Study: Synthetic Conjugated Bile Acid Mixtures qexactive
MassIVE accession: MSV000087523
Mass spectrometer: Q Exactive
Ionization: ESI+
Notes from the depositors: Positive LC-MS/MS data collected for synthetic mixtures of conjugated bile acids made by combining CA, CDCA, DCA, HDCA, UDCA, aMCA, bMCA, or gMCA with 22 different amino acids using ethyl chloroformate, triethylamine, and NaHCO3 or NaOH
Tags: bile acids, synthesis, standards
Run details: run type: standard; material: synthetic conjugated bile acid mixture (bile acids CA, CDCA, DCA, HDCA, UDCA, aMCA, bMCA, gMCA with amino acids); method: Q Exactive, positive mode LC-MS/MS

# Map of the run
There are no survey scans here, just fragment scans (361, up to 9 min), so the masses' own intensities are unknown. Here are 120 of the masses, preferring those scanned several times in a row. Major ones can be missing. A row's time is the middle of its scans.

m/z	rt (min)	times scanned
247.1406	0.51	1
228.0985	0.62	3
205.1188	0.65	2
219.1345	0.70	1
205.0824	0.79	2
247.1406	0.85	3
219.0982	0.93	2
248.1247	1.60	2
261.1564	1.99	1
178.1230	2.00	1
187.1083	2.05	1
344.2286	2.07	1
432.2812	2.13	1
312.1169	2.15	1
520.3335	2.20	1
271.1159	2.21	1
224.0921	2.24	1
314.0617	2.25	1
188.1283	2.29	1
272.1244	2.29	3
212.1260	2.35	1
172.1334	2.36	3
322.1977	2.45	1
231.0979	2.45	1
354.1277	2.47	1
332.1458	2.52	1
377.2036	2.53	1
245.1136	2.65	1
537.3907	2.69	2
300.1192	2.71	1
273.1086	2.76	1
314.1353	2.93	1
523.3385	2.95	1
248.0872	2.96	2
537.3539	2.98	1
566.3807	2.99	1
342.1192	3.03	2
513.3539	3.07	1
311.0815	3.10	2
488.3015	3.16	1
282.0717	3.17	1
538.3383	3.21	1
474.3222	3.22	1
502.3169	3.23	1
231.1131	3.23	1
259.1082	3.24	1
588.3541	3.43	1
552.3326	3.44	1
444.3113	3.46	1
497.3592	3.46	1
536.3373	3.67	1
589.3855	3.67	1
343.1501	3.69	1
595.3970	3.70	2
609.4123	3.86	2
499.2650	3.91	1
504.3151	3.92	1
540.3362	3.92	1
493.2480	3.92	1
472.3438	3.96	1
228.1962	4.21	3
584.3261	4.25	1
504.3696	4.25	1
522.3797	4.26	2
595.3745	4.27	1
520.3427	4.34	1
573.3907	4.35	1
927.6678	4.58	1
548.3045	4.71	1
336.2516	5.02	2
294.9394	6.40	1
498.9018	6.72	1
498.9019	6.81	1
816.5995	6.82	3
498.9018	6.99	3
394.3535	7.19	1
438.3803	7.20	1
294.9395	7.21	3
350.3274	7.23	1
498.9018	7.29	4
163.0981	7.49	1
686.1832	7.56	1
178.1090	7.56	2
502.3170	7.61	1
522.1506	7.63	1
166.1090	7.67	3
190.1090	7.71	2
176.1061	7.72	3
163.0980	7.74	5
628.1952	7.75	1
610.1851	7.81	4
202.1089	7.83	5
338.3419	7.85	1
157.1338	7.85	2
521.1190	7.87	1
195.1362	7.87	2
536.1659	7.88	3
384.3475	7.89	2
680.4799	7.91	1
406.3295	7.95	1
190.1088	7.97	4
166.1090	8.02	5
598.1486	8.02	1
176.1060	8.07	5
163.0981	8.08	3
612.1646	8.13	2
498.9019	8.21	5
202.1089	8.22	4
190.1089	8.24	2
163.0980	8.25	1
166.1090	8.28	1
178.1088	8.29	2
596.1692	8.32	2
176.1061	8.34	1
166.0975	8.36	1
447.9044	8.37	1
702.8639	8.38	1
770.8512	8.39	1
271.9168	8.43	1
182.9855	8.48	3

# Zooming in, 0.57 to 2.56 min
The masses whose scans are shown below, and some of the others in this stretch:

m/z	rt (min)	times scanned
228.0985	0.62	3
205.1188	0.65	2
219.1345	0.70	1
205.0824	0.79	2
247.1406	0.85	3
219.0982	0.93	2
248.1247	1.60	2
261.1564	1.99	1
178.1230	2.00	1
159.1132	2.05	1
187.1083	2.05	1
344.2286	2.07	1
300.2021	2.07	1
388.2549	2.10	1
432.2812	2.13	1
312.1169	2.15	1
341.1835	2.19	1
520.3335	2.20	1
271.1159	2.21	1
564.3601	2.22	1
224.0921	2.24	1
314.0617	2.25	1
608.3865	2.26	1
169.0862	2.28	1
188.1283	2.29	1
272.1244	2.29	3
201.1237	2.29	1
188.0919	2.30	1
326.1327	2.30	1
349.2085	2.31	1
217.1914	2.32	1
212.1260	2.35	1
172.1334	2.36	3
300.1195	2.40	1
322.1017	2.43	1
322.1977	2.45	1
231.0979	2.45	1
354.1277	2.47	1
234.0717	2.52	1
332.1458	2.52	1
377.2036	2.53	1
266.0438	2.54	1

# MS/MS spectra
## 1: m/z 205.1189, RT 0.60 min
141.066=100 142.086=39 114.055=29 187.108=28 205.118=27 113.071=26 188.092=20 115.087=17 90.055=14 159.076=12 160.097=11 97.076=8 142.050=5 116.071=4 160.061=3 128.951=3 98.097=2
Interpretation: Likely formula C8H16N2O4 ([M+H]+, ion C8H17N2O4+). Estimated probability 0.81. Likely class: Carboxylic acids and derivatives.
Annotated peaks:
  90.055 = C3H8NO2+
  97.076 = C5H9N2+
  113.071 = C5H9N2O+
  114.055 = C5H8NO2+
  115.087 = C5H11N2O+
  116.071 = C5H10NO2+
  141.066 = C6H9N2O2+
  142.050 = C6H8NO3+
  142.086 = C7H12NO2+
  159.076 = C6H11N2O3+
  160.097 = C7H14NO3+
  187.108 = C8H15N2O3+
  188.092 = C8H14NO4+
  205.118 = precursor

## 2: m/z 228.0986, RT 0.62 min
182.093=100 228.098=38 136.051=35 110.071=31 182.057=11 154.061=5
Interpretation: Likely formula C9H13N3O4 ([M+H]+, ion C9H14N3O4+). Estimated probability 0.99. Likely class: Carboxylic acids and derivatives.
Annotated peaks:
  110.071 = C5H8N3+
  136.051 = C6H6N3O+
  154.061 = C6H8N3O2+
  182.093 = C8H12N3O2+
  228.098 = precursor
Possible structures for C9H13N3O4 [M+H]+ (probability):
  3-hydroxypropionyl histidine, O=C(CCO)NC(Cc1cnc[nH]1)C(=O)O 0.05
  CC(O)C(=O)NC(Cc1cnc[nH]1)C(=O)O (in silico) 0.04
  2-(ethoxycarbonylamino)-3-(1H-imidazol-5-yl)propanoic acid, CCOC(=O)NC(Cc1cnc[nH]1)C(=O)O 0.04
  none of these 0.87

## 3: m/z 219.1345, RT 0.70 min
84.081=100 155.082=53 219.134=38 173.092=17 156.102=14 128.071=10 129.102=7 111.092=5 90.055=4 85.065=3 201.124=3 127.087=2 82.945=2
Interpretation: Tentatively 3-hydroxypropionyl lysine, NCCCCC(NC(=O)CCO)C(=O)O or a related isomer (C9H18N2O4, [M+H]+). Estimated probability 0.58. Likely class: Carboxylic acids and derivatives.
Annotated peaks:
  84.081 = C5H10N+
  111.092 = C6H11N2+
  128.071 = C6H10NO2+
  129.102 = C6H13N2O+
  155.082 = C7H11N2O2+
  156.102 = C8H14NO2+
  173.092 = C7H13N2O3+
  219.134 = precursor
Possible structures for C9H18N2O4 [M+H]+ (probability):
  3-hydroxypropionyl lysine, NCCCCC(NC(=O)CCO)C(=O)O 0.32
  3-hydroxybutyroyl ornithine, CC(O)CC(=O)NC(CCCN)C(=O)O 0.09
  none of these 0.59

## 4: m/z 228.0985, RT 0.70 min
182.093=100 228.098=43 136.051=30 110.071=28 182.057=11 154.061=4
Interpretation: Likely formula C9H13N3O4 ([M+H]+, ion C9H14N3O4+). Estimated probability 0.99. Likely class: Carboxylic acids and derivatives.
Annotated peaks:
  110.071 = C5H8N3+
  136.051 = C6H6N3O+
  182.093 = C8H12N3O2+
  228.098 = precursor
Possible structures for C9H13N3O4 [M+H]+ (probability):
  3-hydroxypropionyl histidine, O=C(CCO)NC(Cc1cnc[nH]1)C(=O)O 0.05
  CC(O)C(=O)NC(Cc1cnc[nH]1)C(=O)O (in silico) 0.04
  2-(ethoxycarbonylamino)-3-(1H-imidazol-5-yl)propanoic acid, CCOC(=O)NC(Cc1cnc[nH]1)C(=O)O 0.04
  none of these 0.87

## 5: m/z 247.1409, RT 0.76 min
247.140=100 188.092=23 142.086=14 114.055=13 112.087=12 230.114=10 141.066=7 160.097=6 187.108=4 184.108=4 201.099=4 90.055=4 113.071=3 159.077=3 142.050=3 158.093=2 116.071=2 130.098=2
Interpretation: Likely formula C9H18N4O4 ([M+H]+, ion C9H19N4O4+). Estimated probability 0.91. Likely class: Carboxylic acids and derivatives.
Annotated peaks:
  90.055 = C3H8NO2+
  112.087 = C5H10N3+
  113.071 = C5H9N2O+
  114.055 = C5H8NO2+
  116.071 = C5H10NO2+
  130.098 = C5H12N3O+
  141.066 = C6H9N2O2+
  142.050 = C6H8NO3+
  142.086 = C7H12NO2+
  158.093 = C6H12N3O2+
  159.077 = C6H11N2O3+
  160.097 = C7H14NO3+
  184.108 = C8H14N3O2+
  187.108 = C8H15N2O3+
  188.092 = C8H14NO4+
  201.099 = C7H13N4O3+
  230.114 = C9H16N3O4+
  247.140 = precursor
Possible structures for C9H18N4O4 [M+H]+ (probability):
  CCOC(=O)NC(CCCN=C(N)N)C(=O)O 0.11
  CC(O)C(=O)NC(CCCNC(=N)N)C(=O)O (in silico) 0.04
  3-hydroxypropionyl arginine, N=C(NCCCC(N)C(=O)O)NC(=O)CCO 0.04
  none of these 0.81

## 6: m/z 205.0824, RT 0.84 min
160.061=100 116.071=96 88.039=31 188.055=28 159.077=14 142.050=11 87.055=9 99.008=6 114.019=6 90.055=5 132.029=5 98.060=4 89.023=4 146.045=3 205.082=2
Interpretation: Likely formula C7H12N2O5 ([M+H]+, ion C7H13N2O5+). Estimated probability 0.95. Likely class: Carboxylic acids and derivatives.
Annotated peaks:
  87.055 = C3H7N2O+
  88.039 = C3H6NO2+
  90.055 = C3H8NO2+
  99.008 = C4H3O3+
  114.019 = C4H4NO3+
  116.071 = C5H10NO2+
  132.029 = C4H6NO4+
  142.050 = C6H8NO3+
  159.077 = C6H11N2O3+
  160.061 = C6H10NO4+
  188.055 = C7H10NO5+
  205.082 = precursor
Possible structures for C7H12N2O5 [M+H]+ (probability):
  CC(O)C(=O)NC(CC(N)=O)C(=O)O (in silico) 0.15
  EOC-Asn, CCOC(=O)NC(CC(N)=O)C(=O)O 0.05
  none of these 0.80

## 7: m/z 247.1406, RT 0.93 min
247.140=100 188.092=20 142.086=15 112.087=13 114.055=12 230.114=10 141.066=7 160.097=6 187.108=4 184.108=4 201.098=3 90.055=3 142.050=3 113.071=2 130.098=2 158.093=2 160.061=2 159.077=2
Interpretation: Likely formula C9H18N4O4 ([M+H]+, ion C9H19N4O4+). Estimated probability 0.91. Likely class: Carboxylic acids and derivatives.
Annotated peaks:
  90.055 = C3H8NO2+
  112.087 = C5H10N3+
  113.071 = C5H9N2O+
  114.055 = C5H8NO2+
  130.098 = C5H12N3O+
  141.066 = C6H9N2O2+
  142.050 = C6H8NO3+
  142.086 = C7H12NO2+
  158.093 = C6H12N3O2+
  159.077 = C6H11N2O3+
  160.061 = C6H10NO4+
  160.097 = C7H14NO3+
  184.108 = C8H14N3O2+
  187.108 = C8H15N2O3+
  188.092 = C8H14NO4+
  201.098 = C7H13N4O3+
  230.114 = C9H16N3O4+
  247.140 = precursor
Possible structures for C9H18N4O4 [M+H]+ (probability):
  CCOC(=O)NC(CCCN=C(N)N)C(=O)O 0.11
  CC(O)C(=O)NC(CCCNC(=N)N)C(=O)O (in silico) 0.04
  3-hydroxypropionyl arginine, N=C(NCCCC(N)C(=O)O)NC(=O)CCO 0.04
  none of these 0.81

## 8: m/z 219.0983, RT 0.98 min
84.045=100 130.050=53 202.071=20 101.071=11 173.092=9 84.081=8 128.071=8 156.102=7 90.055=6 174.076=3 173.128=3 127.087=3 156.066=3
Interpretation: Likely formula C8H14N2O5 ([M+H]+, ion C8H15N2O5+). Estimated probability 0.99. Likely class: Carboxylic acids and derivatives.
Annotated peaks:
  84.045 = C4H6NO+
  84.081 = C5H10N+
  90.055 = C3H8NO2+
  101.071 = C4H9N2O+
  128.071 = C6H10NO2+
  130.050 = C5H8NO3+
  173.092 = C7H13N2O3+
  202.071 = C8H12NO5+
Possible structures for C8H14N2O5 [M+H]+ (probability):
  N-lactoylglutamine, CC(O)C(=O)NC(CCC(N)=O)C(=O)O 0.06
  5-amino-2-[[(1R)-1-carboxyethyl]amino]-5-oxopentanoic acid, CC(NC(CCC(N)=O)C(=O)O)C(=O)O 0.04
  none of these 0.90

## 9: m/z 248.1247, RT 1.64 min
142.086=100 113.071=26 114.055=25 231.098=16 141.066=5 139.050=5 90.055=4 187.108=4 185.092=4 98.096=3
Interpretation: Likely formula C9H17N3O5 ([M+H]+, ion C9H18N3O5+). Estimated probability 0.98. Likely class: Carboxylic acids and derivatives.
Annotated peaks:
  113.071 = C5H9N2O+
  114.055 = C5H8NO2+
  139.050 = C6H7N2O2+
  141.066 = C6H9N2O2+
  142.086 = C7H12NO2+
  231.098 = C9H15N2O5+
Possible structures for C9H17N3O5 [M+H]+ (probability):
  CC(NC(CCCNC(N)=O)C(=O)O)C(=O)O 0.26
  CCOC(=O)NC(CCCNC(N)=O)C(=O)O (in silico) 0.11
  CC(O)C(=O)NC(CCCNC(N)=O)C(=O)O (in silico) 0.03
  none of these 0.60

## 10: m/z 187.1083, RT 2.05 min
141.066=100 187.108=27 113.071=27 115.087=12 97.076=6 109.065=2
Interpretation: Mass differences fit C2H6O to 141.066. Tentative formulas, best first: C8H15N2O3+ 0.69. The first would be C8H14N2O3 as [M+H]+. Under C8H15N2O3+: fragments: 141.066 C6H9N2O2+, 115.087 C5H11N2O+, 113.071 C5H9N2O+, 97.076 C5H9N2+. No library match.

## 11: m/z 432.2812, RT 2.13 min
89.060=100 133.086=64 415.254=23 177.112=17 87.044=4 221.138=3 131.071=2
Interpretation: Likely Nonaethylene glycol, OCCOCCOCCOCCOCCOCCOCCOCCOCCO (C18H38O10, [M+NH4]+). Estimated probability 0.88. Likely class: Organooxygen compounds.
Annotated peaks:
  89.060 = C4H9O2+ from *CCOCCO
  133.086 = C6H13O3+ from *CCOCCOCCO
  177.112 = C8H17O4+ from *CCOCCOCCOCCO
  415.254 = C18H39O10+
Possible structures for C18H38O10 [M+NH4]+ (probability):
  Nonaethylene glycol, OCCOCCOCCOCCOCCOCCOCCOCCOCCO 0.88
  none of these 0.12

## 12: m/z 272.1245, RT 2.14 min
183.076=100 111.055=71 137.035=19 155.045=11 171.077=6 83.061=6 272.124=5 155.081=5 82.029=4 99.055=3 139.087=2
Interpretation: Likely formula C11H17N3O5 ([M+H]+, ion C11H18N3O5+). Estimated probability 0.79.
Annotated peaks:
  83.061 = C4H7N2+
  111.055 = C5H7N2O+
  137.035 = C6H5N2O2+
  155.045 = C6H7N2O3+
  155.081 = C7H11N2O2+
  171.077 = C7H11N2O3+
  183.076 = C8H11N2O3+
  272.124 = precursor

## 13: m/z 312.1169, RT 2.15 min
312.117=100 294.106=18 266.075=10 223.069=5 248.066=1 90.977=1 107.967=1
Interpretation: Mass differences fit H2O to 294.106, C2H6O to 266.075. Tentative formulas, best first: C17H18N3OS+ 0.88; C11H19N3NaO6+ 0.11. The first would be C17H17N3OS as [M+H]+. Under C17H18N3OS+: fragments: 294.106 C17H16N3S+, 266.075 C15H12N3S+. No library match.

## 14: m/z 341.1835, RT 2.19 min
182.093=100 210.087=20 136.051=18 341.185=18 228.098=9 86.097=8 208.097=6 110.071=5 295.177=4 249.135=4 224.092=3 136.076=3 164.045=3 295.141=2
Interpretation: Small ions: 110.071 C5H8N3+, 86.097 C5H12N+. Tentative formulas, best first: C15H25N4O5+ 0.47. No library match.

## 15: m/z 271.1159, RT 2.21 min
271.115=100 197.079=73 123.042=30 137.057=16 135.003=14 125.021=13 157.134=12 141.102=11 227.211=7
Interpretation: Best ion formula, uncertain: C11H20NaO6+. Estimated probability 0.52.
Annotated peaks:
  123.042 = C5H8NaO2+
  125.021 = C4H6NaO3+
  137.057 = C6H10NaO2+
  197.079 = C8H14NaO4+
  271.115 = precursor

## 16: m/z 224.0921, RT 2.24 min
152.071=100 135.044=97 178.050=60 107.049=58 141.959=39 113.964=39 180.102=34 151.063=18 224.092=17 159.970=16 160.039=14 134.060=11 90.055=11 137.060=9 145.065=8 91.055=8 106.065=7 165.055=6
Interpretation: Likely formula C11H13NO4 ([M+H]+, ion C11H14NO4+). Estimated probability 0.77.
Annotated peaks:
  90.055 = C3H8NO2+
  91.055 = C7H7+
  106.065 = C7H8N+
  107.049 = C7H7O+
  134.060 = C8H8NO+
  135.044 = C8H7O2+
  137.060 = C8H9O2+
  145.065 = C10H9O+
  151.063 = C8H9NO2+•
  152.071 = C8H10NO2+
  160.039 = C9H6NO2+
  165.055 = C9H9O3+
  178.050 = C9H8NO3+
  180.102 = C10H14NO2+
  224.092 = precursor

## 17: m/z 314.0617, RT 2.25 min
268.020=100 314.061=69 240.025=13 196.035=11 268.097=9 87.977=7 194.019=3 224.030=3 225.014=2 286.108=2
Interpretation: Mass differences fit C2H6O to 268.020. Tentative formulas, best first: C7H18NNaO9P+ 0.37; C11H12N3O8+ 0.11. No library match.

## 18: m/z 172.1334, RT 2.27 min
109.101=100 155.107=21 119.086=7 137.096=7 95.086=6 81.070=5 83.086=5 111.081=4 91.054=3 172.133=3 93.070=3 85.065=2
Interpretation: Ion formula C9H18NO2+; adduct and structure open. Estimated probability 1.00.
Annotated peaks:
  81.070 = C6H9+
  83.086 = C6H11+
  95.086 = C7H11+
  109.101 = C8H13+
  111.081 = C7H11O+
  119.086 = C9H11+
  137.096 = C9H13O+
  155.107 = C9H15O2+
  172.133 = precursor

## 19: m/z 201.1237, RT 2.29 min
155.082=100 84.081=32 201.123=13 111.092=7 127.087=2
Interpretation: Likely formula C9H16N2O3 ([M+H]+, ion C9H17N2O3+). Estimated probability 0.89.
Annotated peaks:
  84.081 = C5H10N+
  111.092 = C6H11N2+
  155.082 = C7H11N2O2+
  201.123 = precursor
Possible structures for C9H16N2O3 [M+H]+ (probability):
  ethyl N-[(3S)-2-oxoazepan-3-yl]carbamate, CCOC(=O)NC1CCCCNC1=O 0.42
  none of these 0.58

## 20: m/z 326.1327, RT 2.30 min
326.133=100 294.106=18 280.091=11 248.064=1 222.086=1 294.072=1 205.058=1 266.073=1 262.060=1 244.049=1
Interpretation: Mass differences fit CH4O to 294.106, C2H6O to 280.091. Tentative formulas, best first: C12H21N3NaO6+ 0.13. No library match.

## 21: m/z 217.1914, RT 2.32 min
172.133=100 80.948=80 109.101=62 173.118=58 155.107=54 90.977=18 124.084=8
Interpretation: The ion at 109.101 would be the monomer if this is a proton-bound dimer. Mass differences fit C2H7N to 172.133. Small ions: 172.133 C9H18NO2+, 109.101 C8H13+. No confident formula. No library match.

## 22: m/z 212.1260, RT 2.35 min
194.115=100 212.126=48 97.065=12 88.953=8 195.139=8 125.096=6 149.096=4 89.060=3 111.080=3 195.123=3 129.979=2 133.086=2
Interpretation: Best ion formula, uncertain: C9H19NNaO3+. Estimated probability 0.73.
Annotated peaks:
  97.065 = C6H9O+
  125.096 = C8H13O+
  194.115 = C9H17NNaO2+
  212.126 = precursor

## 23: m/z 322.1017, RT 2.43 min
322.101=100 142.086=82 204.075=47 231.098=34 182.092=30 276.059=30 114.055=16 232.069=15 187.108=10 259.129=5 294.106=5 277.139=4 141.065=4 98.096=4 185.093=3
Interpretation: Likely formula C12H17N3O6 ([M+Na]+, ion C12H17N3NaO6+). Estimated probability 0.72. Likely class: Carboxylic acids and derivatives.
Annotated peaks:
  98.096 = C6H12N+
  114.055 = C5H8NO2+
  141.065 = C6H9N2O2+
  142.086 = C7H12NO2+
  182.092 = C8H12N3O2+
  187.108 = C8H15N2O3+
  204.075 = C8H11N3NaO2+
  231.098 = C9H15N2O5+
  232.069 = C9H11N3NaO3+
  276.059 = C10H11N3NaO5+
  294.106 = C11H17N3NaO5+
  322.101 = precursor

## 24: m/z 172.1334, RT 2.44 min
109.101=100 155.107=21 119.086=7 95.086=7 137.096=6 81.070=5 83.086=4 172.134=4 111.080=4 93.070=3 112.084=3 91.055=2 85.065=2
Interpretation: Likely formula C9H14O2 ([M+NH4]+, ion C9H18NO2+). Estimated probability 0.83.
Annotated peaks:
  81.070 = C6H9+
  83.086 = C6H11+
  95.086 = C7H11+
  109.101 = C8H13+
  119.086 = C9H11+
  137.096 = C9H13O+
  155.107 = C9H15O2+
  172.134 = precursor

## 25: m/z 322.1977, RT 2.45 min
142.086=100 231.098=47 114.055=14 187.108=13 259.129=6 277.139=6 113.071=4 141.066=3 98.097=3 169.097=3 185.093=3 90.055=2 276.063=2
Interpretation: Small ions: 142.086 C7H12NO2+, 114.055 C5H8NO2+. No confident formula. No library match.

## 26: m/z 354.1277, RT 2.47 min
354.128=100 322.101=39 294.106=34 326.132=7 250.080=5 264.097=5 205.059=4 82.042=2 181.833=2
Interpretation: Likely formula C13H21N3O7 ([M+Na]+, ion C13H21N3NaO7+). This ion alone may not settle the call. Estimated probability 0.72.
Annotated peaks:
  205.059 = C8H10N2NaO3+
  250.080 = C9H13N3NaO4+
  264.097 = C12H17NaO5+•
  294.106 = C11H17N3NaO5+
  322.101 = C12H17N3NaO6+
  326.132 = C12H21N3NaO6+
  354.128 = precursor

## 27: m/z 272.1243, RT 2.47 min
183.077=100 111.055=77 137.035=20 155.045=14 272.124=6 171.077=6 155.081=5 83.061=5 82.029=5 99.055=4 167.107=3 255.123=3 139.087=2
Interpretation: Likely formula C11H17N3O5 ([M+H]+, ion C11H18N3O5+). Estimated probability 0.79.
Annotated peaks:
  82.029 = C4H4NO+
  83.061 = C4H7N2+
  111.055 = C5H7N2O+
  137.035 = C6H5N2O2+
  155.045 = C6H7N2O3+
  155.081 = C7H11N2O2+
  171.077 = C7H11N2O3+
  183.077 = C8H11N2O3+
  272.124 = precursor

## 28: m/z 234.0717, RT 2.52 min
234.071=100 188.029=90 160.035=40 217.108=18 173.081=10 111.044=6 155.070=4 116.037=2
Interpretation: Mass differences fit C2H6O to 188.029. Small ions: 173.081 C8H13O4+, 111.044 C6H7O2+. No confident formula. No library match.

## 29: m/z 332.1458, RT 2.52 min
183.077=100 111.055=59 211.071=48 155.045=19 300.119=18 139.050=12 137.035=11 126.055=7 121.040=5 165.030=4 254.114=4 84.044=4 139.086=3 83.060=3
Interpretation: Comes out with scan 26, and together they fit one molecule, C13H21N3O7, as [M+Na]+ there and [M+H]+ here. So this ion is probably C13H22N3O7+.
Annotated peaks:
  111.055 = C5H7N2O+
  121.040 = C6H5N2O+
  126.055 = C6H8NO2+
  137.035 = C6H5N2O2+
  139.050 = C6H7N2O2+
  155.045 = C6H7N2O3+
  183.077 = C8H11N2O3+
  211.071 = C9H11N2O4+
  300.119 = C12H18N3O6+

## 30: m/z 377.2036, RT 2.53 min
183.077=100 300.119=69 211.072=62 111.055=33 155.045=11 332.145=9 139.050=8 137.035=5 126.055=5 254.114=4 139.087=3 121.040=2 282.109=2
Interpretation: Small ions: 155.045 C6H7N2O3+, 139.050 C6H7N2O2+, 111.055 C5H7N2O+. No confident formula. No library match.

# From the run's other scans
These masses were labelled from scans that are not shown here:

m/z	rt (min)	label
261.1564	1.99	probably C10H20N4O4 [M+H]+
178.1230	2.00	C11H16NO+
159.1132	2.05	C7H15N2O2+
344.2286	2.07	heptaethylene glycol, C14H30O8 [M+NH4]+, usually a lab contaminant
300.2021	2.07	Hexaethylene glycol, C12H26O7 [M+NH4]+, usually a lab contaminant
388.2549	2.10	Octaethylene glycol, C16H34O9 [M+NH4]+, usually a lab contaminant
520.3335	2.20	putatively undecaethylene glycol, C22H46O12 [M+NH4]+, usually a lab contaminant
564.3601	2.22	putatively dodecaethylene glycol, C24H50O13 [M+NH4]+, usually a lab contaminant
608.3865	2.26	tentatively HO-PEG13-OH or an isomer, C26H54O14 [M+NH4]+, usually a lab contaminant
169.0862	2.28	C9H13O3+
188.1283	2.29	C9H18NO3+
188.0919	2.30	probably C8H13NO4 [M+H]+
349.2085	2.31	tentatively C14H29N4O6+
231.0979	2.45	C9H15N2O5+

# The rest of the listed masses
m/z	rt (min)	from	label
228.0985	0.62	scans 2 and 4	probably C9H13N3O4 [M+H]+
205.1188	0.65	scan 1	probably C8H16N2O4 [M+H]+
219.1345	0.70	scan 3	tentatively 3-hydroxypropionyl lysine or an isomer, C9H18N2O4 [M+H]+
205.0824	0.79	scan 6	probably C7H12N2O5 [M+H]+
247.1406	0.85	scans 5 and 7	probably C9H18N4O4 [M+H]+
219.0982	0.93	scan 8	probably C8H14N2O5 [M+H]+
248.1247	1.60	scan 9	probably C9H17N3O5 [M+H]+
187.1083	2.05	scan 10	unknown
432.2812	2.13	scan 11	likely Nonaethylene glycol, C18H38O10 [M+NH4]+, usually a lab contaminant
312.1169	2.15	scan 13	unknown
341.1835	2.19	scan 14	unknown
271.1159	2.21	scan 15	tentatively C11H20NaO6+
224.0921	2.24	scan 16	probably C11H13NO4 [M+H]+
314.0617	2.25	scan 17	unknown
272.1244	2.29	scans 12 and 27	probably C11H17N3O5 [M+H]+
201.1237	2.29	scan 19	probably C9H16N2O3 [M+H]+
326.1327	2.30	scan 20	unknown
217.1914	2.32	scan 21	unknown
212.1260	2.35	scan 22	tentatively C9H19NNaO3+
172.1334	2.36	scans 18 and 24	probably C9H14O2 [M+NH4]+
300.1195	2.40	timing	probably [M+H]+ of the molecule that gives 322.1017 (C12H17N3O6)
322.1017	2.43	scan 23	probably C12H17N3O6 [M+Na]+
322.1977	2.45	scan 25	unknown
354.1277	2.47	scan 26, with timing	probably [M+Na]+ of the molecule that gives 332.1458 (C13H21N3O7)
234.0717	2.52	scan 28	unknown
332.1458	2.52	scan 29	probably C13H21N3O7 [M+H]+
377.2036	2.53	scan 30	unknown
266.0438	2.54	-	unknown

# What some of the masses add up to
- At 2.43 min, 2 masses probably come from one molecule, C12H17N3O6: 322.1017 [M+Na]+ and 300.1195 [M+H]+.
- At 2.52 min, 2 masses probably come from one molecule, C13H21N3O7: 332.1458 [M+H]+ and 354.1277 [M+Na]+.